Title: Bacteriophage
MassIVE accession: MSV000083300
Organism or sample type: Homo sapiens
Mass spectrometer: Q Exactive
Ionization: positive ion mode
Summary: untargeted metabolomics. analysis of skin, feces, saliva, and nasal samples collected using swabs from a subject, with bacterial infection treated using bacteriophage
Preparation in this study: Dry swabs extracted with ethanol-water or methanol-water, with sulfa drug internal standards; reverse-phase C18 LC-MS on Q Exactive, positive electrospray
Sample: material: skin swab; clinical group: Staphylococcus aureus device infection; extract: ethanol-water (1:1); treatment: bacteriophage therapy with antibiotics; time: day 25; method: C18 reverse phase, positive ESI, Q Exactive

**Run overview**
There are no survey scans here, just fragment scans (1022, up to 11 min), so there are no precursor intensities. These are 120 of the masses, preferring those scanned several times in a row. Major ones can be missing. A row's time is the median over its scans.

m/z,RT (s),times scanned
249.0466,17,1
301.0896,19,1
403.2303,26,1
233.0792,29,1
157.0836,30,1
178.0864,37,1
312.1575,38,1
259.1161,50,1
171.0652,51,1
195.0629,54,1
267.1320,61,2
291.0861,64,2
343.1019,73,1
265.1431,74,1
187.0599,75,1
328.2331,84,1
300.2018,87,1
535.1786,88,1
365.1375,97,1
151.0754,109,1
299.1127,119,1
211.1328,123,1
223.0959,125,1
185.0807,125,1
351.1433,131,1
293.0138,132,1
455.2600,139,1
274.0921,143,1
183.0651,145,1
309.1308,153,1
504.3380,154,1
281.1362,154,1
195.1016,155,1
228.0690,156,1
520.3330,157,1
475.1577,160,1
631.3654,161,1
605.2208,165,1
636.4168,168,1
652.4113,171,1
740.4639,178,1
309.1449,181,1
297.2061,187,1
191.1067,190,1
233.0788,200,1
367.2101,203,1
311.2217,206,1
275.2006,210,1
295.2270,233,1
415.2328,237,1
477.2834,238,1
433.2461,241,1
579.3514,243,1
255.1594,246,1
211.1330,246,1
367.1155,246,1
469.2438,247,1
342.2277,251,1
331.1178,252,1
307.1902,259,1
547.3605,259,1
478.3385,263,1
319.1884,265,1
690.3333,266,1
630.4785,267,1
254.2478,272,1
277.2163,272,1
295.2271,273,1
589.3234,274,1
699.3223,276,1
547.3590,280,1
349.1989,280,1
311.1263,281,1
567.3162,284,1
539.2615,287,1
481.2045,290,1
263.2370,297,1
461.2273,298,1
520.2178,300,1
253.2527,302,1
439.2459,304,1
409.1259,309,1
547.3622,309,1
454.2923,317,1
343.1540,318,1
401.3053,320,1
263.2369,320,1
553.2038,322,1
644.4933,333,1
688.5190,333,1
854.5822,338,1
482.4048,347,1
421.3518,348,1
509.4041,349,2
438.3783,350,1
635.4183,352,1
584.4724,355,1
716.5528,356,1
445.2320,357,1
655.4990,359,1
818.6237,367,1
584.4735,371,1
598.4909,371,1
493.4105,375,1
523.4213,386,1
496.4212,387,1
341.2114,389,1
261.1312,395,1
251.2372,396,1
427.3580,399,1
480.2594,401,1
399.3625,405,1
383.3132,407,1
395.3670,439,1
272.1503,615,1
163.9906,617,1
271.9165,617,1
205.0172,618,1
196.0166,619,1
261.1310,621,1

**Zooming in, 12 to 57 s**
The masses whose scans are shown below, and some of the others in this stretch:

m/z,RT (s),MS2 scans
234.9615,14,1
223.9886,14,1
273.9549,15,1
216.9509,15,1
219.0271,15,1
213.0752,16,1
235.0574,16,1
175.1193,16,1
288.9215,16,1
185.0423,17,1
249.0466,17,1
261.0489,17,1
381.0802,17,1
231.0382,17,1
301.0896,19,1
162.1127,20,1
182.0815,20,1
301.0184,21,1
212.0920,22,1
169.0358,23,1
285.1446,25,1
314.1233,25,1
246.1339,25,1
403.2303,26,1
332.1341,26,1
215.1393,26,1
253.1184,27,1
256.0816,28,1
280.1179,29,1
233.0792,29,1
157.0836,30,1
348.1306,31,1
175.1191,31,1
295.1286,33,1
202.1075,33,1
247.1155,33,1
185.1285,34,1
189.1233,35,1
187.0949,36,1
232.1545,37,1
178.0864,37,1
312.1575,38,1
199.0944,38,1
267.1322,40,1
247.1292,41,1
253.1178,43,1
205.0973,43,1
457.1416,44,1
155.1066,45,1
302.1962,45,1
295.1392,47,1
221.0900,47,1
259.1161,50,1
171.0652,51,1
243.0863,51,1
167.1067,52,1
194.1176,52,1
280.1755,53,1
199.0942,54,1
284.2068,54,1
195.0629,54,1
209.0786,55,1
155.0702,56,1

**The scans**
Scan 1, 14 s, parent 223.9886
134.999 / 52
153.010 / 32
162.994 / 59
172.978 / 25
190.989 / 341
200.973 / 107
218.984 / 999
Reads as metal adduct ion.

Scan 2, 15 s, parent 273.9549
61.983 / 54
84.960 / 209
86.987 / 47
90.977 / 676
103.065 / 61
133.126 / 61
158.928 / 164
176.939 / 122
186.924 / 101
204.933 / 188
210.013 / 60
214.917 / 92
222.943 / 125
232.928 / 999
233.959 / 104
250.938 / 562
Reads as inorganic or metal-containing ion.

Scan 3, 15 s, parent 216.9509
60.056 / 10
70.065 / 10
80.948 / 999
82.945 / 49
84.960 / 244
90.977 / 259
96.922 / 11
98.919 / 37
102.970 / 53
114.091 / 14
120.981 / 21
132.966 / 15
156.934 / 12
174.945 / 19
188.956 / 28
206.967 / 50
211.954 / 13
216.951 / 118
Reads as inorganic or metal-containing ion.

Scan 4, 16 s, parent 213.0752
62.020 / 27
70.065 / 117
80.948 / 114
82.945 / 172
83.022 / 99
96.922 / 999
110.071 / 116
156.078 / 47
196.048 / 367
Composition C6H14KN4O2+; not identified further. This scan alone may not settle the call.

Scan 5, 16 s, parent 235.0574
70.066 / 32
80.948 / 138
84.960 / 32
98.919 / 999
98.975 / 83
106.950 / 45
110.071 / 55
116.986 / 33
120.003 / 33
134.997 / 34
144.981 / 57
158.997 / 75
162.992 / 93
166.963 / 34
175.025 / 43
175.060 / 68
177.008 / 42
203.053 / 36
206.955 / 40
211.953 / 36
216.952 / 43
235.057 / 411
Composition C6H13KN4NaO2+; not identified further. Another ion of the same compound would help confirm this. Much of the strong signal is not assigned to this ion.

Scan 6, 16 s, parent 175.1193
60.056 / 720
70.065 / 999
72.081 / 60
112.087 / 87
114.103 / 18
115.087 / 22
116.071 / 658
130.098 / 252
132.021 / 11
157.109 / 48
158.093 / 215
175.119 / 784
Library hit: Arginine; C6H14N4O2; [M+H]+; NC(=N)NCCCC(N)C(=O)O. Compound class: Organic acids and derivatives > Carboxylic acids and derivatives.
Peaks:
- m/z 70.065 C4H8N+
- m/z 72.081 C4H10N+
- m/z 112.087 C5H10N3+
- m/z 114.103 C5H12N3+
- m/z 115.087 C5H11N2O+
- m/z 116.071 C5H10NO2+ (piece *CCCC(N)C(=O)O)
- m/z 130.098 C5H12N3O+
- m/z 157.109 C6H13N4O+
- m/z 158.093 C6H12N3O2+
- m/z 175.119 C6H15N4O2+ (precursor)

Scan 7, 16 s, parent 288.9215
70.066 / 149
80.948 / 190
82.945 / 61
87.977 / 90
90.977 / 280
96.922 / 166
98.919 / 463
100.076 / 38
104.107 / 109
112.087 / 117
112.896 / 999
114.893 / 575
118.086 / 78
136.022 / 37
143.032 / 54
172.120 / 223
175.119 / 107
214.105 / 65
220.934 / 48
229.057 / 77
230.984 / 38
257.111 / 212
Reads as inorganic or metal-containing ion.

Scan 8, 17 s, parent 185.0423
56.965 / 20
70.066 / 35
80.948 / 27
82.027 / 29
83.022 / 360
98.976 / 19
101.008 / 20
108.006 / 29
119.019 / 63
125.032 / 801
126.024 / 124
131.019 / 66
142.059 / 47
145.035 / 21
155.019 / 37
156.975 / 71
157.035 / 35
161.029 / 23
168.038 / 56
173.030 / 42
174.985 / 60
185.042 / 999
Ion formula probably C6H10NaO5+. Another ion of the same compound would help confirm this.

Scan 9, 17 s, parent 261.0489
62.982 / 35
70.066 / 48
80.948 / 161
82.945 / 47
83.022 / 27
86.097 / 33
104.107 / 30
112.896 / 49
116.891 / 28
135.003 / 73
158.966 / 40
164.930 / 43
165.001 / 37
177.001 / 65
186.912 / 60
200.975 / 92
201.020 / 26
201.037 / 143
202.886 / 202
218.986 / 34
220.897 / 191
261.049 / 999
By mass alone: 70.066 C4H8N+.

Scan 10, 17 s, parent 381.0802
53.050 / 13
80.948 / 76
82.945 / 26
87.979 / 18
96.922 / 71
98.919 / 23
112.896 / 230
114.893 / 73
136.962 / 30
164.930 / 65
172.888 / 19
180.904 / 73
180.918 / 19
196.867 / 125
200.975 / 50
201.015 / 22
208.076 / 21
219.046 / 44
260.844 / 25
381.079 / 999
Reads as inorganic or metal-containing ion.

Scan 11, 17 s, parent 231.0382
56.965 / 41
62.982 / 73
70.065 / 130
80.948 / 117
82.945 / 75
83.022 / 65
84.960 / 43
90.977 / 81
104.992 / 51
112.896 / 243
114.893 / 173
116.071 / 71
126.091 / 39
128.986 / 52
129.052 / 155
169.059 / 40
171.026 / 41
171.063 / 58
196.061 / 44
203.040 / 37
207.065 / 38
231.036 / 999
Not annotated.

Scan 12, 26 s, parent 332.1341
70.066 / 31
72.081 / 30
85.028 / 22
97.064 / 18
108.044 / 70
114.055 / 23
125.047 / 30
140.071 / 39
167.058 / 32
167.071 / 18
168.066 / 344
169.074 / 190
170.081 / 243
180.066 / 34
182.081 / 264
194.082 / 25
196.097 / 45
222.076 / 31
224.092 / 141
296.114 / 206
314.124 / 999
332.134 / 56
Ion C14H22NO8+, likely [M+H]+ of C14H21NO8; structure open.
Peaks:
- m/z 108.044 C6H6NO+
- m/z 168.066 C8H10NO3+
- m/z 169.074 C8H11NO3+•
- m/z 170.081 C8H12NO3+
- m/z 182.081 C9H12NO3+
- m/z 196.097 C10H14NO3+
- m/z 224.092 C11H14NO4+
- m/z 296.114 C14H18NO6+
- m/z 314.124 C14H20NO7+
- m/z 332.134 C14H22NO8+ (precursor)

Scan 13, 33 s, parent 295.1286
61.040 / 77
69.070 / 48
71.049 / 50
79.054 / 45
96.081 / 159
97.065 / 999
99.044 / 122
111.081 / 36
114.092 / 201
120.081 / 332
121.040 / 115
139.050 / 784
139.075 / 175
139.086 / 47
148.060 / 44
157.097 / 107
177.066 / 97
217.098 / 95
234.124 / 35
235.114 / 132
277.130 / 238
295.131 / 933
Ion C14H19N2O5+, likely [M+H]+ of C14H18N2O5; structure open.
Peaks:
- m/z 69.070 C5H9+
- m/z 71.049 C4H7O+
- m/z 79.054 C6H7+
- m/z 96.081 C6H10N+
- m/z 97.065 C6H9O+
- m/z 99.044 C5H7O2+
- m/z 114.092 C6H12NO+
- m/z 120.081 C8H10N+
- m/z 121.040 C6H5N2O+
- m/z 139.050 C6H7N2O2+
- m/z 139.075 C8H11O2+
- m/z 139.086 C7H11N2O+
- m/z 148.060 C5H10NO4+
- m/z 157.097 C7H13N2O2+
- m/z 177.066 C9H9N2O2+
- m/z 217.098 C12H13N2O2+
- m/z 295.131 C14H19N2O5+ (precursor)

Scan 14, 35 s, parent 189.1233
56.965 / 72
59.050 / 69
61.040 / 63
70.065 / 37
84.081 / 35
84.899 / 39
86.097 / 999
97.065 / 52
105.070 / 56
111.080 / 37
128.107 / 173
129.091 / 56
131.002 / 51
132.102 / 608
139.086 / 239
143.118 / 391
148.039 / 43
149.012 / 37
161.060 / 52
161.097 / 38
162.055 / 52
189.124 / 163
Ion C8H17N2O3+, likely [M+H]+ of C8H16N2O3; structure open. Likely class: Carboxylic acids and derivatives.
Peaks:
- m/z 59.050 C3H7O+
- m/z 86.097 C5H12N+
- m/z 97.065 C6H9O+
- m/z 128.107 C7H14NO+
- m/z 129.091 C7H13O2+
- m/z 132.102 C6H14NO2+
- m/z 139.086 C7H11N2O+
- m/z 143.118 C7H15N2O+
- m/z 189.124 C8H17N2O3+ (precursor)
Candidates for C8H16N2O3 [M+H]+, with the chance of each:
- Gly-Ile, CCC(C)C(NC(=O)CN)C(=O)O (0.15)
- Gly-Leu, CC(C)CC(NC(=O)CN)C(=O)O (0.12)
- none of these (0.73)

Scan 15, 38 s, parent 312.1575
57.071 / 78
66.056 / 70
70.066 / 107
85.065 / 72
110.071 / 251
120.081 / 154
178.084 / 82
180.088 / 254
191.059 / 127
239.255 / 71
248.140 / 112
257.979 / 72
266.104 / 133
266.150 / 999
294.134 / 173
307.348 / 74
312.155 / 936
By mass alone: 120.081 C8H10N+, 110.071 C5H8N3+, 85.065 C5H9O+, 70.066 C4H8N+.

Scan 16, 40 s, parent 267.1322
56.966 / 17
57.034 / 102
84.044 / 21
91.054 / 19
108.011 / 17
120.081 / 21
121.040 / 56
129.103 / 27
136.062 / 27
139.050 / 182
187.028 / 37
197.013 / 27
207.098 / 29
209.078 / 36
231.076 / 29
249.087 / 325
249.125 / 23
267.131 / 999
Ion formula probably C11H20N2NaO4+. Another ion of the same compound would help confirm this.
Peaks:
- m/z 57.034 C3H5O+
- m/z 84.044 C4H6NO+
- m/z 91.054 C7H7+
- m/z 120.081 C8H10N+
- m/z 121.040 C6H5N2O+
- m/z 129.103 C6H13N2O+
- m/z 139.050 C6H7N2O2+
- m/z 209.078 C9H14NaO4+
- m/z 267.131 C11H20N2NaO4+ (precursor)

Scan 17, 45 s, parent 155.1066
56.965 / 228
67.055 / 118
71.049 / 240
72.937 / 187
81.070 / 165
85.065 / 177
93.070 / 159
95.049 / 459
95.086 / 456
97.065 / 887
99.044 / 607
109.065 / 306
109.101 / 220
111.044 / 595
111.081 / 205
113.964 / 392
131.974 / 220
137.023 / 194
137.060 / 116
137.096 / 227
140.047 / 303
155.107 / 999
Ion C9H15O2+, likely [M+H]+ of C9H14O2; structure open.
Peaks:
- m/z 67.055 C5H7+
- m/z 71.049 C4H7O+
- m/z 81.070 C6H9+
- m/z 85.065 C5H9O+
- m/z 93.070 C7H9+
- m/z 95.049 C6H7O+
- m/z 95.086 C7H11+
- m/z 97.065 C6H9O+
- m/z 99.044 C5H7O2+
- m/z 109.065 C7H9O+
- m/z 109.101 C8H13+
- m/z 111.044 C6H7O2+
- m/z 111.081 C7H11O+
- m/z 137.096 C9H13O+
- m/z 155.107 C9H15O2+ (precursor)

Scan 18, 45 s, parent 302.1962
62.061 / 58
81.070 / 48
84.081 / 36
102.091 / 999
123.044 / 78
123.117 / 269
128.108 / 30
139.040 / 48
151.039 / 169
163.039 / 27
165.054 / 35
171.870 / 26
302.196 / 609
Likely CC1(C)CC(OC(=O)CCC(=O)O)CC(C)(C)N1CCO (C15H27NO5, [M+H]+).
Peaks:
- m/z 62.061 C2H8NO+
- m/z 81.070 C6H9+
- m/z 102.091 C5H12NO+
- m/z 123.044 C7H7O2+
- m/z 123.117 C9H15+
- m/z 139.040 C7H7O3+
- m/z 151.039 C8H7O3+
- m/z 302.196 C15H28NO5+ (precursor)
Candidates for C15H27NO5 [M+H]+, with the chance of each:
- CC1(C)CC(OC(=O)CCC(=O)O)CC(C)(C)N1CCO (0.71)
- none of these (0.29)

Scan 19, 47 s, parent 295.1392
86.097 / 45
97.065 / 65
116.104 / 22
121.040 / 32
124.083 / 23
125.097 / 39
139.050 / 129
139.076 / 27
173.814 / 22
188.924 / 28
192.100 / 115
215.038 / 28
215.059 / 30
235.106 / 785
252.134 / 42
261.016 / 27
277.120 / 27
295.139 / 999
By mass alone: 139.050 C6H7N2O2+, 97.065 C6H9O+, 86.097 C5H12N+.

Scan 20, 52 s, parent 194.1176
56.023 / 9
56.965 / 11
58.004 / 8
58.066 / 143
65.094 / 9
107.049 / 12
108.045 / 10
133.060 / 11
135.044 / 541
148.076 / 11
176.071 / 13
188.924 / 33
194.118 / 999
Ion C11H16NO2+, likely [M]+ of C11H16NO2; structure open.
Peaks:
- m/z 58.066 C3H8N+
- m/z 135.044 C8H7O2+
- m/z 194.118 C11H16NO2+ (precursor)
Candidates for C11H16NO2 [M]+, with the chance of each:
- (4-carboxyphenyl)methyl-trimethylazanium, C[N+](C)(C)Cc1ccc(C(=O)O)cc1 (0.51)
- (3-carboxyphenyl)methyl-trimethylazanium, C[N+](C)(C)Cc1cccc(C(=O)O)c1 (0.06)
- none of these (0.43)

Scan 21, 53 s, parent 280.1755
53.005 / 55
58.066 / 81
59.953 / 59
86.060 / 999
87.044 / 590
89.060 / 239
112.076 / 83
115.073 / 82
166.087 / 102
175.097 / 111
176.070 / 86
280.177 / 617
Candidate ion formulas, none certain: C12H26NO6+ 0.89. Assuming C12H26NO6+: assigned product ions: 175.097 C8H15O4+, 166.087 C9H12NO2+, 89.060 C4H9O2+, 87.044 C4H7O2+.

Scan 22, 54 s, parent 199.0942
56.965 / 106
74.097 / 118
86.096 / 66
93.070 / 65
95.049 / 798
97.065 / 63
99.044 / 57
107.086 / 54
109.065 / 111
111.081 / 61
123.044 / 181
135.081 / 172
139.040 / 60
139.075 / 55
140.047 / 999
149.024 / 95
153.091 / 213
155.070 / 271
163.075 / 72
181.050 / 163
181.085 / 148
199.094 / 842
Composition C8H16NaO4+; not identified further. Another ion of the same compound would help confirm this.

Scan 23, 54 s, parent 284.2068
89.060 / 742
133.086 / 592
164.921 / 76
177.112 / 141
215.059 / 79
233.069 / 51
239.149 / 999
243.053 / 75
[M+NH4]+ of C12H26O6; best candidate, uncertain: 3,6,9,12,15-Pentaoxaheptadecan-1-ol, CCOCCOCCOCCOCCOCCO. Likely class: Organooxygen compounds.
Peaks:
- m/z 89.060 C4H9O2+
- m/z 133.086 C6H13O3+
- m/z 239.149 C10H23O6+
Candidates for C12H26O6 [M+NH4]+, with the chance of each:
- 3,6,9,12,15-Pentaoxaheptadecan-1-ol, CCOCCOCCOCCOCCOCCO (0.54)
- none of these (0.46)

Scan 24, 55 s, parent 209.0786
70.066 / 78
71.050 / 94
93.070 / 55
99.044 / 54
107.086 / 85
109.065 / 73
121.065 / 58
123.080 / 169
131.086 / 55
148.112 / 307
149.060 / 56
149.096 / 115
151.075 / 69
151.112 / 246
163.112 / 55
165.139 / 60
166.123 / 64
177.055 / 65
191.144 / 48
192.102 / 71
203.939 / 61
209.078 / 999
By mass alone: 123.080 C8H11O+, 109.065 C7H9O+, 107.086 C8H11+, 99.044 C5H7O2+, 93.070 C7H9+, 71.050 C4H7O+, 70.066 C4H8N+.

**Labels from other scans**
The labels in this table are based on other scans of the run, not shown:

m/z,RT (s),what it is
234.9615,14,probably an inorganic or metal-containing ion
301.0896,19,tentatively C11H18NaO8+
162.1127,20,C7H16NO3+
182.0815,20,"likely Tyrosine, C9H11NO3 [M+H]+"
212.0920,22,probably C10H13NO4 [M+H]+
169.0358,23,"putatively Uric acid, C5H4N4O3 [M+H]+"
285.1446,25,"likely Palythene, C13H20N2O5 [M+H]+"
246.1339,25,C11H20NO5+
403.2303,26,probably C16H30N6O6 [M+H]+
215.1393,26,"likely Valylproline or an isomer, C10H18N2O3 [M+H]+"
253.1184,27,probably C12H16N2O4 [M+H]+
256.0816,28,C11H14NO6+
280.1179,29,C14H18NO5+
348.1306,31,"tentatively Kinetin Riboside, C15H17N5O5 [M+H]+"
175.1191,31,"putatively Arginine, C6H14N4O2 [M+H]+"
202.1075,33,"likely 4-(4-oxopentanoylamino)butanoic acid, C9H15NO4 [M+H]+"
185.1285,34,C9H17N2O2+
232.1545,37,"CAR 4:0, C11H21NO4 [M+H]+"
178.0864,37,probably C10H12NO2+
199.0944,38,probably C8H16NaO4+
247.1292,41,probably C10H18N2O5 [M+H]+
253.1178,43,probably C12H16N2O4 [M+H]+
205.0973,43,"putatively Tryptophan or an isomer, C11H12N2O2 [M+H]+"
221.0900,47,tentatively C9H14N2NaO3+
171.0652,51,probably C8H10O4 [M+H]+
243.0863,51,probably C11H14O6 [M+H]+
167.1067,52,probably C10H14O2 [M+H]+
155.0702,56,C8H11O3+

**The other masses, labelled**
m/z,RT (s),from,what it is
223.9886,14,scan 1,probably a metal adduct ion
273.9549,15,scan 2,probably an inorganic or metal-containing ion
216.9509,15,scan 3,probably an inorganic or metal-containing ion
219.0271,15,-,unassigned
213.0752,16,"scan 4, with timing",probably [M+K]+ of the molecule that gives 175.1193 (putatively Arginine)
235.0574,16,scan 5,probably C6H13KN4NaO2+ (the spectrum may be mixed)
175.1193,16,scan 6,"putatively Arginine, C6H14N4O2 [M+H]+"
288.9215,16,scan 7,probably an inorganic or metal-containing ion
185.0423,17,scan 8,tentatively C6H10NaO5+
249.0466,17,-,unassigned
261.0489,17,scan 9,unassigned
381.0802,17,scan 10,probably an inorganic or metal-containing ion
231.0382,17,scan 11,unassigned
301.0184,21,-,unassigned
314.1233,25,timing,probably [M+H-H2O]+ of the molecule that gives 332.1341 (C14H21NO8)
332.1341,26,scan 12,probably C14H21NO8 [M+H]+
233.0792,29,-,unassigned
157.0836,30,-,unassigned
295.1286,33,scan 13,probably C14H18N2O5 [M+H]+
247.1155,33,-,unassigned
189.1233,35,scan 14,probably C8H16N2O3 [M+H]+
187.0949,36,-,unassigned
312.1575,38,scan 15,unassigned
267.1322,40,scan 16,tentatively C11H20N2NaO4+
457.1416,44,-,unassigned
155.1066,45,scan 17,probably C9H14O2 [M+H]+
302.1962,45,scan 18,"likely CC1(C)CC(OC(=O)CCC(=O)O)CC(C)(C)N1CCO, C15H27NO5 [M+H]+, usually a lab contaminant"
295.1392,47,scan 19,unassigned
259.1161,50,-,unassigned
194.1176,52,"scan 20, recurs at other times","probably C11H16NO2 [M]+ (perhaps background, or a peak's tail)"
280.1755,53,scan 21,unassigned
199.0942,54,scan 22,probably C8H16NaO4+
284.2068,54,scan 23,"tentatively 3,6,9,12,15-Pentaoxaheptadecan-1-ol, C12H26O6 [M+NH4]+, usually a lab contaminant"
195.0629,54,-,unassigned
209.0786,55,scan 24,unassigned

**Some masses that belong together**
- At 16 s, 2 masses probably come from one molecule, putatively Arginine (C6H14N4O2): 175.1193 [M+H]+ and 213.0752 [M+K]+.
- At 26 s, 2 masses probably come from one molecule, C14H21NO8: 332.1341 [M+H]+ and 314.1233 [M+H-H2O]+.